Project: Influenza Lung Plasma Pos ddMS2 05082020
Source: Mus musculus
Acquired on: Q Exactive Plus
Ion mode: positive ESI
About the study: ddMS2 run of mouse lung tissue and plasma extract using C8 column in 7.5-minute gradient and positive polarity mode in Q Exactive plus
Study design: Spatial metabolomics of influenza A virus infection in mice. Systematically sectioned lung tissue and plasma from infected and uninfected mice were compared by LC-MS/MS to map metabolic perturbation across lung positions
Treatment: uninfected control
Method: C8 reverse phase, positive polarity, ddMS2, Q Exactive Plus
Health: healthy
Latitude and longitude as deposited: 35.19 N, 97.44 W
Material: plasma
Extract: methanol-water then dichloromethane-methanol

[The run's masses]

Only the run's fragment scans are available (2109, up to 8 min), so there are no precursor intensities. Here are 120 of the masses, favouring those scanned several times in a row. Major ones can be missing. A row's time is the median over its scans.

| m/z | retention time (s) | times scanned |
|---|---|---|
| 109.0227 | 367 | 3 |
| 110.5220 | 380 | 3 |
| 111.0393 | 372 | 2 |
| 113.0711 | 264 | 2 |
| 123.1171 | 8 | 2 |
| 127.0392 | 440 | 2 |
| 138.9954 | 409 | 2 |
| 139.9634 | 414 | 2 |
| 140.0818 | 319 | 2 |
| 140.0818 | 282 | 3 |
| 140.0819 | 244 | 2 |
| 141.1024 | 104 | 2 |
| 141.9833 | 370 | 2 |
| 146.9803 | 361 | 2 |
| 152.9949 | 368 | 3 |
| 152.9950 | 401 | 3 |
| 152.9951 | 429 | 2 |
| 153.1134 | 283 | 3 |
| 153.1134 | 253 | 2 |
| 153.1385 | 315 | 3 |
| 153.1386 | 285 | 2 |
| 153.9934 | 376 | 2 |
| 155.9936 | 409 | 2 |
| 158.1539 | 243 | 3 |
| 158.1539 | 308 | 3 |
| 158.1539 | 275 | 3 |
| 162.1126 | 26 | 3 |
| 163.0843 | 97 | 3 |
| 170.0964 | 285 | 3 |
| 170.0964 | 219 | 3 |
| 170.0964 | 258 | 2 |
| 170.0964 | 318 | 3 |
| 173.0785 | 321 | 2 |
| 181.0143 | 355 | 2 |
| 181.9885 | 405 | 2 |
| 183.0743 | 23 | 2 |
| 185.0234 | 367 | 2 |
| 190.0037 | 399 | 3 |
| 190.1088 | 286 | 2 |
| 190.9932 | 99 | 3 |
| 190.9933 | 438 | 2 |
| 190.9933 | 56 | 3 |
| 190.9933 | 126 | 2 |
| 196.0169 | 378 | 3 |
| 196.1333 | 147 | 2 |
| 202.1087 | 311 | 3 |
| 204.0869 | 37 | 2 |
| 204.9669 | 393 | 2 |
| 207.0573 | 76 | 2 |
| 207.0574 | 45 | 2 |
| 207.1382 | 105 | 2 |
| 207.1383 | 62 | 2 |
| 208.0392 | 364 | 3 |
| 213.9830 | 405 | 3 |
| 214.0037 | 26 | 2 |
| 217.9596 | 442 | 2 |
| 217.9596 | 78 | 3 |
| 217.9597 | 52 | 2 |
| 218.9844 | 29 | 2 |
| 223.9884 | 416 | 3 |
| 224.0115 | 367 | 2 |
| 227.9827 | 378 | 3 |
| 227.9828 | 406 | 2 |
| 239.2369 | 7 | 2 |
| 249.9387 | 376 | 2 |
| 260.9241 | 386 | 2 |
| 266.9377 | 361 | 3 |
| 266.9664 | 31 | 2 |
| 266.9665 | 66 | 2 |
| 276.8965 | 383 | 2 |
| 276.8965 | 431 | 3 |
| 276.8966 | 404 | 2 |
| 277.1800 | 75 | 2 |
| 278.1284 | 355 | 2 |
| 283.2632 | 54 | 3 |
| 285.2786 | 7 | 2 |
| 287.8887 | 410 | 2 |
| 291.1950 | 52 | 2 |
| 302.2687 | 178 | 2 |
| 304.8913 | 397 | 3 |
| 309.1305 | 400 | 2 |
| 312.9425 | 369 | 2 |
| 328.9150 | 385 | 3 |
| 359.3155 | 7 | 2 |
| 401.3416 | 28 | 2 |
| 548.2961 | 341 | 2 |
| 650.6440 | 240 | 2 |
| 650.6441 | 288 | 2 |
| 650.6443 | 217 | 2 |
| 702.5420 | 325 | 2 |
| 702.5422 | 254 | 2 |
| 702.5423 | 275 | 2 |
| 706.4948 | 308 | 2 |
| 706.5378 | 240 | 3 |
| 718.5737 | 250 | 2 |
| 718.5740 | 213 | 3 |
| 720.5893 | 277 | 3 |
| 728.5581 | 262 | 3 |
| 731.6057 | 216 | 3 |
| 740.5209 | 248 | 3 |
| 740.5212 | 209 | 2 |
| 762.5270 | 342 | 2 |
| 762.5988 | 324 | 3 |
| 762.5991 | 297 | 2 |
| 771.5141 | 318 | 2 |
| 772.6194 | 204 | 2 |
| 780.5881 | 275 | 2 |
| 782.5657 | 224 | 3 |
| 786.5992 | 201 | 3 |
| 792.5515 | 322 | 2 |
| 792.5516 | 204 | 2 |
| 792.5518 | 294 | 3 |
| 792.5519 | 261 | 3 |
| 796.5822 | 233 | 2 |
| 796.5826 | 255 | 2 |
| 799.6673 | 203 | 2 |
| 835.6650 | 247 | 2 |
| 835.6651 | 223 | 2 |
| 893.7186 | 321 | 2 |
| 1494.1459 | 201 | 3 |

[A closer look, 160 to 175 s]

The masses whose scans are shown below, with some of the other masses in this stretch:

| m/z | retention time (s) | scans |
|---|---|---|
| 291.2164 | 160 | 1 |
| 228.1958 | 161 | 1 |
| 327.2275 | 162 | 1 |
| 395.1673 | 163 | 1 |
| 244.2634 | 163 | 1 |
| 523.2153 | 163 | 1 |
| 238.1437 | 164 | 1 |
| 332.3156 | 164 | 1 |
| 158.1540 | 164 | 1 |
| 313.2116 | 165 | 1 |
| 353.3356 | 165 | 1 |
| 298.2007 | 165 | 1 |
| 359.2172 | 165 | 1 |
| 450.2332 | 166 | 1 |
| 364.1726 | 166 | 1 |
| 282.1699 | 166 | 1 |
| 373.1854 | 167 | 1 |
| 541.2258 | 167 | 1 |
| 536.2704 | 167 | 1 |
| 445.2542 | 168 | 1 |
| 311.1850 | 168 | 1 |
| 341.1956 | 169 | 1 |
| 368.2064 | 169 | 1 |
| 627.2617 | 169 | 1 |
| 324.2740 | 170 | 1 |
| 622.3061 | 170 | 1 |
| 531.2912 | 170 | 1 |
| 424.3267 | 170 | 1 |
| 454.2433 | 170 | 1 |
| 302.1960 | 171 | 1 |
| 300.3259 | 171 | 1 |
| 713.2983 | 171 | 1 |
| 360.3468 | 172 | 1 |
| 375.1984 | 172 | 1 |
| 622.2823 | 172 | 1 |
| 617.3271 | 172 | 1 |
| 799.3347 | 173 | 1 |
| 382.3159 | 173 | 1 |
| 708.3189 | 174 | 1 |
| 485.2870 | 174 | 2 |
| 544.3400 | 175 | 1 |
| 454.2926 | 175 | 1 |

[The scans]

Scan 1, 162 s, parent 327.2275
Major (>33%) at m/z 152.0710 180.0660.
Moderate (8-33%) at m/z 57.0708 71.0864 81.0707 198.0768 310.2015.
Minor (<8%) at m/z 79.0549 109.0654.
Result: Likely formula C17H27NO4 ([M+NH4]+, ion C17H31N2O4+).

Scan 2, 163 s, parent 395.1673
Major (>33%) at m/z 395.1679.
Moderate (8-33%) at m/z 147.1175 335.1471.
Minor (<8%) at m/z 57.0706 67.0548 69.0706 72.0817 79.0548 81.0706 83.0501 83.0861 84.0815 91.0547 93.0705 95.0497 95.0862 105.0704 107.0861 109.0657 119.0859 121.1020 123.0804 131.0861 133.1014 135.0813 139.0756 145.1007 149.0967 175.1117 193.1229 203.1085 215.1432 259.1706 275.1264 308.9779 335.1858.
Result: Tentative composition C18H28NaO8+. (p = 0.86).
Peak assignments:
395.1679 C18H28NaO8+ precursor
275.1264 C14H20NaO4+
259.1706 C17H23O2+
203.1085 C13H15O2+
193.1229 C12H17O2+
149.0967 C10H13O+
147.1175 C11H15+
139.0756 C8H11O2+
135.0813 C9H11O+
133.1014 C10H13+
131.0861 C10H11+
123.0804 C8H11O+
121.1020 C9H13+
119.0859 C9H11+
109.0657 C7H9O+
107.0861 C8H11+
105.0704 C8H9+
95.0862 C7H11+
95.0497 C6H7O+
93.0705 C7H9+
91.0547 C7H7+
83.0861 C6H11+
83.0501 C5H7O+
81.0706 C6H9+
79.0548 C6H7+
69.0706 C5H9+
67.0548 C5H7+
57.0706 C4H9+

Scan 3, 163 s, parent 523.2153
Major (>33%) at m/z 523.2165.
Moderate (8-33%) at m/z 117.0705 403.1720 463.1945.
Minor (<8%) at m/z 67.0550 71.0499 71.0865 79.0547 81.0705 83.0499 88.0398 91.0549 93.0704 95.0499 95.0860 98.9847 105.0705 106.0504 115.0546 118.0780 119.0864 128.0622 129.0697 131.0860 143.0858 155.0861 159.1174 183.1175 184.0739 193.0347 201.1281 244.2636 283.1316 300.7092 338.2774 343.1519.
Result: Tentative composition C24H36NaO11+. (p = 0.52).
Peak assignments:
523.2165 C24H36NaO11+ precursor
283.1316 C16H20NaO3+
201.1281 C14H17O+
193.0347 C6H9O7+
183.1175 C14H15+
159.1174 C12H15+
155.0861 C12H11+
143.0858 C11H11+
131.0860 C10H11+
129.0697 C10H9+
128.0622 C10H8+•
119.0864 C9H11+
118.0780 C9H10+•
117.0705 C9H9+
115.0546 C9H7+
105.0705 C8H9+
95.0860 C7H11+
95.0499 C6H7O+
93.0704 C7H9+
91.0549 C7H7+
83.0499 C5H7O+
81.0705 C6H9+
79.0547 C6H7+
71.0865 C5H11+
71.0499 C4H7O+
67.0550 C5H7+

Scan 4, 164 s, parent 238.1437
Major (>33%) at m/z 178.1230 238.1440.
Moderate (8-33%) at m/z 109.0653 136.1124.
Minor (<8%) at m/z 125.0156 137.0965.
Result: Likely formula C13H19NO3 ([M+H]+, ion C13H20NO3+). (p = 0.88). Likely class: Azoles.
Peak assignments:
238.1440 C13H20NO3+ precursor
178.1230 C11H16NO+ (loss of C2H4O2)
137.0965 C9H13O+
136.1124 C9H14N+
109.0653 C7H9O+

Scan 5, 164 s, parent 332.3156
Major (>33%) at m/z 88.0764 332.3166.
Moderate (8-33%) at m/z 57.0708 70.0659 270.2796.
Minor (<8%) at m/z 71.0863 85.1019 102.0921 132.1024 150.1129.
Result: Likely formula C19H41NO3 ([M+H]+, ion C19H42NO3+). (p = 0.89). Likely class: Organonitrogen compounds.
Peak assignments:
332.3166 C19H42NO3+ precursor
150.1129 C6H16NO3+
132.1024 C6H14NO2+
102.0921 C5H12NO+
88.0764 C4H10NO+
85.1019 C6H13+
71.0863 C5H11+
70.0659 C4H8N+
57.0708 C4H9+
Chance of each structure for C19H41NO3 [M+H]+:
CCCCCCCCCCCCCN(CCO)CCOCCO (in silico): 0.20
none of these: 0.80

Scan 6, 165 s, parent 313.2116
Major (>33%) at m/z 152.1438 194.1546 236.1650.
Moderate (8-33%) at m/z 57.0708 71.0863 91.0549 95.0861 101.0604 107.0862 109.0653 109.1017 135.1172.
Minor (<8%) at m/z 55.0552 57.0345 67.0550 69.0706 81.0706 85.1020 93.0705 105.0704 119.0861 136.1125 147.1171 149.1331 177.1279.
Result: Tentative formulas, best first: C16H29N2O4+, score 0.76. The first would be C16H28N2O4 as [M+H]+. Assuming C16H29N2O4+: fragment formulas: 236.1650 C14H22NO2+, 194.1546 C12H20NO+, 177.1279 C12H17O+, 152.1438 C10H18N+, 149.1331 C11H17+, 147.1171 C11H15+, 136.1125 C9H14N+, 135.1172 C10H15+, 119.0861 C9H11+, 109.1017 C8H13+, 109.0653 C7H9O+, 107.0862 C8H11+, 105.0704 C8H9+, 101.0604 C5H9O2+, 95.0861 C7H11+, 93.0705 C7H9+, 91.0549 C7H7+, 85.1020 C6H13+, 81.0706 C6H9+, 71.0863 C5H11+, 69.0706 C5H9+, 67.0550 C5H7+, 57.0708 C4H9+, 57.0345 C3H5O+, 55.0552 C4H7+. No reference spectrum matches.

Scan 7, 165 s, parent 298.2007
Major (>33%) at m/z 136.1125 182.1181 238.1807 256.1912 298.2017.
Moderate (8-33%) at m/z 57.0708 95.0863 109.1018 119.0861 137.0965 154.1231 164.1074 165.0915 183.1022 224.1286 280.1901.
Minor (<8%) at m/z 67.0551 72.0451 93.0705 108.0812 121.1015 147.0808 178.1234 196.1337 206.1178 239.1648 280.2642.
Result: Tentative composition C16H28NO4+. (p = 0.81).
Peak assignments:
298.2017 C16H28NO4+ precursor
239.1648 C14H23O3+ (loss of C2H5NO)
238.1807 C14H24NO2+ (loss of C2H4O2)
224.1286 C12H18NO3+ (loss of C4H10O)
196.1337 C11H18NO2+
183.1022 C10H15O3+
182.1181 C10H16NO2+
178.1234 C11H16NO+
165.0915 C10H13O2+
164.1074 C10H14NO+
154.1231 C9H16NO+
147.0808 C10H11O+
137.0965 C9H13O+
136.1125 C9H14N+
121.1015 C9H13+
119.0861 C9H11+
109.1018 C8H13+
108.0812 C7H10N+
95.0863 C7H11+
93.0705 C7H9+
72.0451 C3H6NO+
67.0551 C5H7+
57.0708 C4H9+

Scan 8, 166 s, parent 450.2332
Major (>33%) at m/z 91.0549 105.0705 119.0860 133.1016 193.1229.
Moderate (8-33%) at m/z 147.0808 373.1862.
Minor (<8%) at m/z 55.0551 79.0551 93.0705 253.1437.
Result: Likely formula C20H32O10 ([M+NH4]+, ion C20H36NO10+). (p = 0.96). Likely class: Carboxylic acids and derivatives.
Peak assignments:
193.1229 C12H17O2+
147.0808 C10H11O+
133.1016 C10H13+
119.0860 C9H11+
105.0705 C8H9+
93.0705 C7H9+
91.0549 C7H7+
79.0551 C6H7+
55.0551 C4H7+
Chance of each structure for C20H32O10 [M+NH4]+:
5,6,7,8-tetraacetyloxydodecanoic acid, CCCCC(OC(C)=O)C(OC(C)=O)C(OC(C)=O)C(CCCC(=O)O)OC(C)=O: 0.08
CC(=O)OCCC(CC(CC(CC(C)OC(C)=O)OC(C)=O)OC(C)=O)OC(C)=O (in silico): 0.04
none of these: 0.88

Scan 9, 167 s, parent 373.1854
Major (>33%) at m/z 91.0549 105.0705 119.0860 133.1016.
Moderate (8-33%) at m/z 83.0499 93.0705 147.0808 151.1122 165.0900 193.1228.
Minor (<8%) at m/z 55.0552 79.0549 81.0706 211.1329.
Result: Tentative composition C18H29O8+. (p = 0.86).
Peak assignments:
193.1228 C12H17O2+
151.1122 C10H15O+
147.0808 C10H11O+
133.1016 C10H13+
119.0860 C9H11+
105.0705 C8H9+
93.0705 C7H9+
91.0549 C7H7+
83.0499 C5H7O+
81.0706 C6H9+
79.0549 C6H7+
55.0552 C4H7+

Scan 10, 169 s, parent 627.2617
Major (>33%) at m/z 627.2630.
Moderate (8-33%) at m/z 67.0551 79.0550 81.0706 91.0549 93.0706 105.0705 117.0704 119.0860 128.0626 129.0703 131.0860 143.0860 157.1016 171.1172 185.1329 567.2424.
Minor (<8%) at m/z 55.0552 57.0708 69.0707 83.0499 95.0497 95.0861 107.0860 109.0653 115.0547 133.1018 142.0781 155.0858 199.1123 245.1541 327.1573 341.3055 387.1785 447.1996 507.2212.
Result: Precursor loses C2H4O2 to 567.2424, C6H12O6 to 447.1996. By mass alone: 171.1172 C13H15+, 157.1016 C12H13+, 155.0858 C12H11+, 143.0860 C11H11+, 133.1018 C10H13+, 131.0860 C10H11+, 129.0703 C10H9+, 119.0860 C9H11+, 117.0704 C9H9+, 115.0547 C9H7+, 109.0653 C7H9O+, 107.0860 C8H11+, 105.0705 C8H9+, 95.0861 C7H11+, 95.0497 C6H7O+, 93.0706 C7H9+, 91.0549 C7H7+, 83.0499 C5H7O+, 81.0706 C6H9+, 79.0550 C6H7+, 69.0707 C5H9+, 67.0551 C5H7+, 57.0708 C4H9+, 55.0552 C4H7+. Possible markers: 91.0549 (benzyl or tropylium). Tentative formulas, best first: C25H43N2O16+, score 0.20. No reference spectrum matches.

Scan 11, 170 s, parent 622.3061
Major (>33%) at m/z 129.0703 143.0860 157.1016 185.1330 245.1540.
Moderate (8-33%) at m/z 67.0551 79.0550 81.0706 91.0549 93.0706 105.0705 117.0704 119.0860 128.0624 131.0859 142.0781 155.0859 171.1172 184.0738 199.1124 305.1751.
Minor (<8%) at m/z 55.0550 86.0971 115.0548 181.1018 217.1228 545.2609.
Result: By mass alone: 171.1172 C13H15+, 157.1016 C12H13+, 155.0859 C12H11+, 143.0860 C11H11+, 131.0859 C10H11+, 129.0703 C10H9+, 119.0860 C9H11+, 117.0704 C9H9+, 105.0705 C8H9+, 93.0706 C7H9+, 91.0549 C7H7+, 81.0706 C6H9+, 79.0550 C6H7+, 67.0551 C5H7+. Possible markers: 91.0549 (benzyl or tropylium). No confident formula. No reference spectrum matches.

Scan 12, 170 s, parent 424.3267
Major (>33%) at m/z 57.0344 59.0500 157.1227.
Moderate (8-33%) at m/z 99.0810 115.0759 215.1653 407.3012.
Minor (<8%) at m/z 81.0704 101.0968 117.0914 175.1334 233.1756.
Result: [M+NH4]+ of C21H42O7; best candidate, uncertain: C=CCOCC(C)OCC(C)OCC(C)OCC(C)OCC(C)OCC(C)O. (p = 0.60). Likely class: Organooxygen compounds.
Peak assignments:
407.3012 C21H43O7+ (loss of NH3)
233.1756 C12H25O4+
215.1653 C12H23O3+
175.1334 C9H19O3+
157.1227 C9H17O2+
117.0914 C6H13O2+
115.0759 C6H11O2+
101.0968 C6H13O+
99.0810 C6H11O+
81.0704 C6H9+
59.0500 C3H7O+
57.0344 C3H5O+
Chance of each structure for C21H42O7 [M+NH4]+:
C=CCOCC(C)OCC(C)OCC(C)OCC(C)OCC(C)OCC(C)O: 0.60
C=CCOC(C)COC(C)COC(C)COC(C)COC(C)COC(C)CO (in silico): 0.03
none of these: 0.37

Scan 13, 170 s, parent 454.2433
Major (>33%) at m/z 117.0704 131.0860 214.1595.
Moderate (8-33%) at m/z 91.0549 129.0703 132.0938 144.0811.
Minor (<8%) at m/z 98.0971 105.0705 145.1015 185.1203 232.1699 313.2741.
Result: Tentative composition C23H36NO8+. This spectrum alone may not be enough to confirm it. (p = 0.53).
Peak assignments:
214.1595 C15H20N+
145.1015 C11H13+
132.0938 C10H12+•
131.0860 C10H11+
129.0703 C10H9+
117.0704 C9H9+
105.0705 C8H9+
91.0549 C7H7+

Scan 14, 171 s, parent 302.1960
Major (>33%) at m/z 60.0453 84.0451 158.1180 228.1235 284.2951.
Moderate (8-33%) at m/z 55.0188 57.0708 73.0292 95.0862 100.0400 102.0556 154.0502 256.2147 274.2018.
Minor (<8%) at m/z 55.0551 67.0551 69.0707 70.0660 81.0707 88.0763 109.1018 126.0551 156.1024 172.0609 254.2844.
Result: Likely formula C15H27NO5 ([M+H]+, ion C15H28NO5+). (p = 0.83).
Peak assignments:
228.1235 C11H18NO4+ (loss of C4H10O)
172.0609 C7H10NO4+
158.1180 C8H16NO2+
156.1024 C8H14NO2+
154.0502 C7H8NO3+
126.0551 C6H8NO2+
109.1018 C8H13+
102.0556 C4H8NO2+
100.0400 C4H6NO2+
95.0862 C7H11+
88.0763 C4H10NO+
84.0451 C4H6NO+
81.0707 C6H9+
73.0292 C3H5O2+
70.0660 C4H8N+
69.0707 C5H9+
67.0551 C5H7+
60.0453 C2H6NO+
57.0708 C4H9+
55.0551 C4H7+
55.0188 C3H3O+

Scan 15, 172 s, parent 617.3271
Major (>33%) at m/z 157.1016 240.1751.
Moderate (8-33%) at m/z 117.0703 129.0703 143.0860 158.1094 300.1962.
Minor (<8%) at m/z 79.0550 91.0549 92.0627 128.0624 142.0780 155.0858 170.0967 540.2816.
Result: By mass alone: 157.1016 C12H13+, 155.0858 C12H11+, 143.0860 C11H11+, 129.0703 C10H9+, 117.0703 C9H9+, 91.0549 C7H7+, 79.0550 C6H7+. No confident formula. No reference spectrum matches.

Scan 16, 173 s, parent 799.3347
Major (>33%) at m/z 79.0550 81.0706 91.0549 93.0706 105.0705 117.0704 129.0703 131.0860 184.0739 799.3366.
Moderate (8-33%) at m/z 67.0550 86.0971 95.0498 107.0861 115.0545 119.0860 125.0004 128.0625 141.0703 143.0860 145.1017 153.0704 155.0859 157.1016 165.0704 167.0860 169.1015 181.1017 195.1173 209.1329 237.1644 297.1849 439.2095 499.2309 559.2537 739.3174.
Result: Precursor loses C2H4O2 to 739.3174. By mass alone: 157.1016 C12H13+, 155.0859 C12H11+, 145.1017 C11H13+, 143.0860 C11H11+, 141.0703 C11H9+, 131.0860 C10H11+, 129.0703 C10H9+, 119.0860 C9H11+, 117.0704 C9H9+, 115.0545 C9H7+, 107.0861 C8H11+, 105.0705 C8H9+, 95.0498 C6H7O+, 93.0706 C7H9+, 91.0549 C7H7+, 86.0971 C5H12N+, 81.0706 C6H9+, 79.0550 C6H7+, 67.0550 C5H7+. Possible markers: 91.0549 (benzyl or tropylium). No confident formula. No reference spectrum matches.

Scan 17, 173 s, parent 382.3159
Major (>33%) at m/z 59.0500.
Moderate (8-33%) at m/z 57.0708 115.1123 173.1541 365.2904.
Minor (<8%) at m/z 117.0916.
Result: Likely formula C19H40O6 ([M+NH4]+, ion C19H44NO6+). (p = 0.98). Likely class: Organooxygen compounds.
Peak assignments:
173.1541 C10H21O2+
117.0916 C6H13O2+
115.1123 C7H15O+
59.0500 C3H7O+
57.0708 C4H9+
Chance of each structure for C19H40O6 [M+NH4]+:
5,8,11,14-tetramethyl-4,7,10,13,16-pentaoxaicosan-2-ol, CCCCOCC(C)OCC(C)OCC(C)OCC(C)OCC(C)O: 0.21
CCCCOC(C)COC(C)COC(C)COC(C)COC(C)CO: 0.10
CC(C)COC(C)COC(C)COC(C)COC(C)COC(C)CO: 0.06
none of these: 0.63

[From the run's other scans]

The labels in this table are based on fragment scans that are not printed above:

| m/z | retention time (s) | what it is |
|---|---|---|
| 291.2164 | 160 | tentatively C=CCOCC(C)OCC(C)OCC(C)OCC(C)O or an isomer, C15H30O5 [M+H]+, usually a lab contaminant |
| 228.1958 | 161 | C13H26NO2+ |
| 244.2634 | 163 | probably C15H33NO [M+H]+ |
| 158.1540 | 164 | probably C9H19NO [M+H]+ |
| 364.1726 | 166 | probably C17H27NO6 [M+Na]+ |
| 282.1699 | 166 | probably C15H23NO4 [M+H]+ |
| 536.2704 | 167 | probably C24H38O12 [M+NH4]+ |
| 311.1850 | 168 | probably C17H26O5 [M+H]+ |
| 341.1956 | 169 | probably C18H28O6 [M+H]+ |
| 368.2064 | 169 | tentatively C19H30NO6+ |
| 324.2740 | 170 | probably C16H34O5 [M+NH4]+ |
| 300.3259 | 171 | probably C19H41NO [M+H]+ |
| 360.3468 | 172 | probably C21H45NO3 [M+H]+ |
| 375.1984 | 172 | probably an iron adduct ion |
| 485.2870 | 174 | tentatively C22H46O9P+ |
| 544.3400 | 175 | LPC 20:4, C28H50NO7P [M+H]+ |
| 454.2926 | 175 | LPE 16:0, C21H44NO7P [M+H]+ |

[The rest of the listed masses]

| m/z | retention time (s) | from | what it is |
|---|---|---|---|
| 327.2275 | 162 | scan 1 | probably C17H27NO4 [M+NH4]+ |
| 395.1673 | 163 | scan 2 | tentatively C18H28NaO8+ |
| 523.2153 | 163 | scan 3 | tentatively C24H36NaO11+ |
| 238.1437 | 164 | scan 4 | probably C13H19NO3 [M+H]+ |
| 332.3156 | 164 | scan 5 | probably C19H41NO3 [M+H]+ |
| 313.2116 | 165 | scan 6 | unlabelled |
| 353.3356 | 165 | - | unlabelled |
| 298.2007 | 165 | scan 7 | tentatively C16H28NO4+ |
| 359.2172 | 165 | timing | probably [M+NH4]+ of the molecule that gives 364.1726 (C17H27NO6) |
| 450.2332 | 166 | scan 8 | probably C20H32O10 [M+NH4]+ |
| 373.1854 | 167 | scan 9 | tentatively C18H29O8+ |
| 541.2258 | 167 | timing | probably [M+Na]+ of the molecule that gives 536.2704 (C24H38O12) |
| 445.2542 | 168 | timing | probably [M+K]+ of the molecule that gives 424.3267 (tentatively C=CCOCC(C)OCC(C)OCC(C)OCC(C)OCC(C)OCC(C)O), usually a lab contaminant |
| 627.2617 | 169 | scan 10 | unlabelled |
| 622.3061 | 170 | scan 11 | unlabelled |
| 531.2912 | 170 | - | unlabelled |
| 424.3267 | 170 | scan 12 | tentatively C=CCOCC(C)OCC(C)OCC(C)OCC(C)OCC(C)OCC(C)O, C21H42O7 [M+NH4]+, usually a lab contaminant |
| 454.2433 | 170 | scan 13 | tentatively C23H36NO8+ |
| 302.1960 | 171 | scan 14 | probably C15H27NO5 [M+H]+ |
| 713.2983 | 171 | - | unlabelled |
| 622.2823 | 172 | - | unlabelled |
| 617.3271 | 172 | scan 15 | unlabelled |
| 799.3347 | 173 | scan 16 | unlabelled |
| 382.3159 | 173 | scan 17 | probably C19H40O6 [M+NH4]+ |
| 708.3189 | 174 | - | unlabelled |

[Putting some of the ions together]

- At 166 s, 2 masses probably come from one molecule, C17H27NO6: 364.1726 [M+Na]+ and 359.2172 [M+NH4]+.
- At 167 s, 2 masses probably come from one molecule, C24H38O12: 536.2704 [M+NH4]+ and 541.2258 [M+Na]+.
- At 170 s, 2 masses probably come from one molecule, tentatively C=CCOCC(C)OCC(C)OCC(C)OCC(C)OCC(C)OCC(C)O (C21H42O7), usually a lab contaminant: 424.3267 [M+NH4]+ and 445.2542 [M+K]+.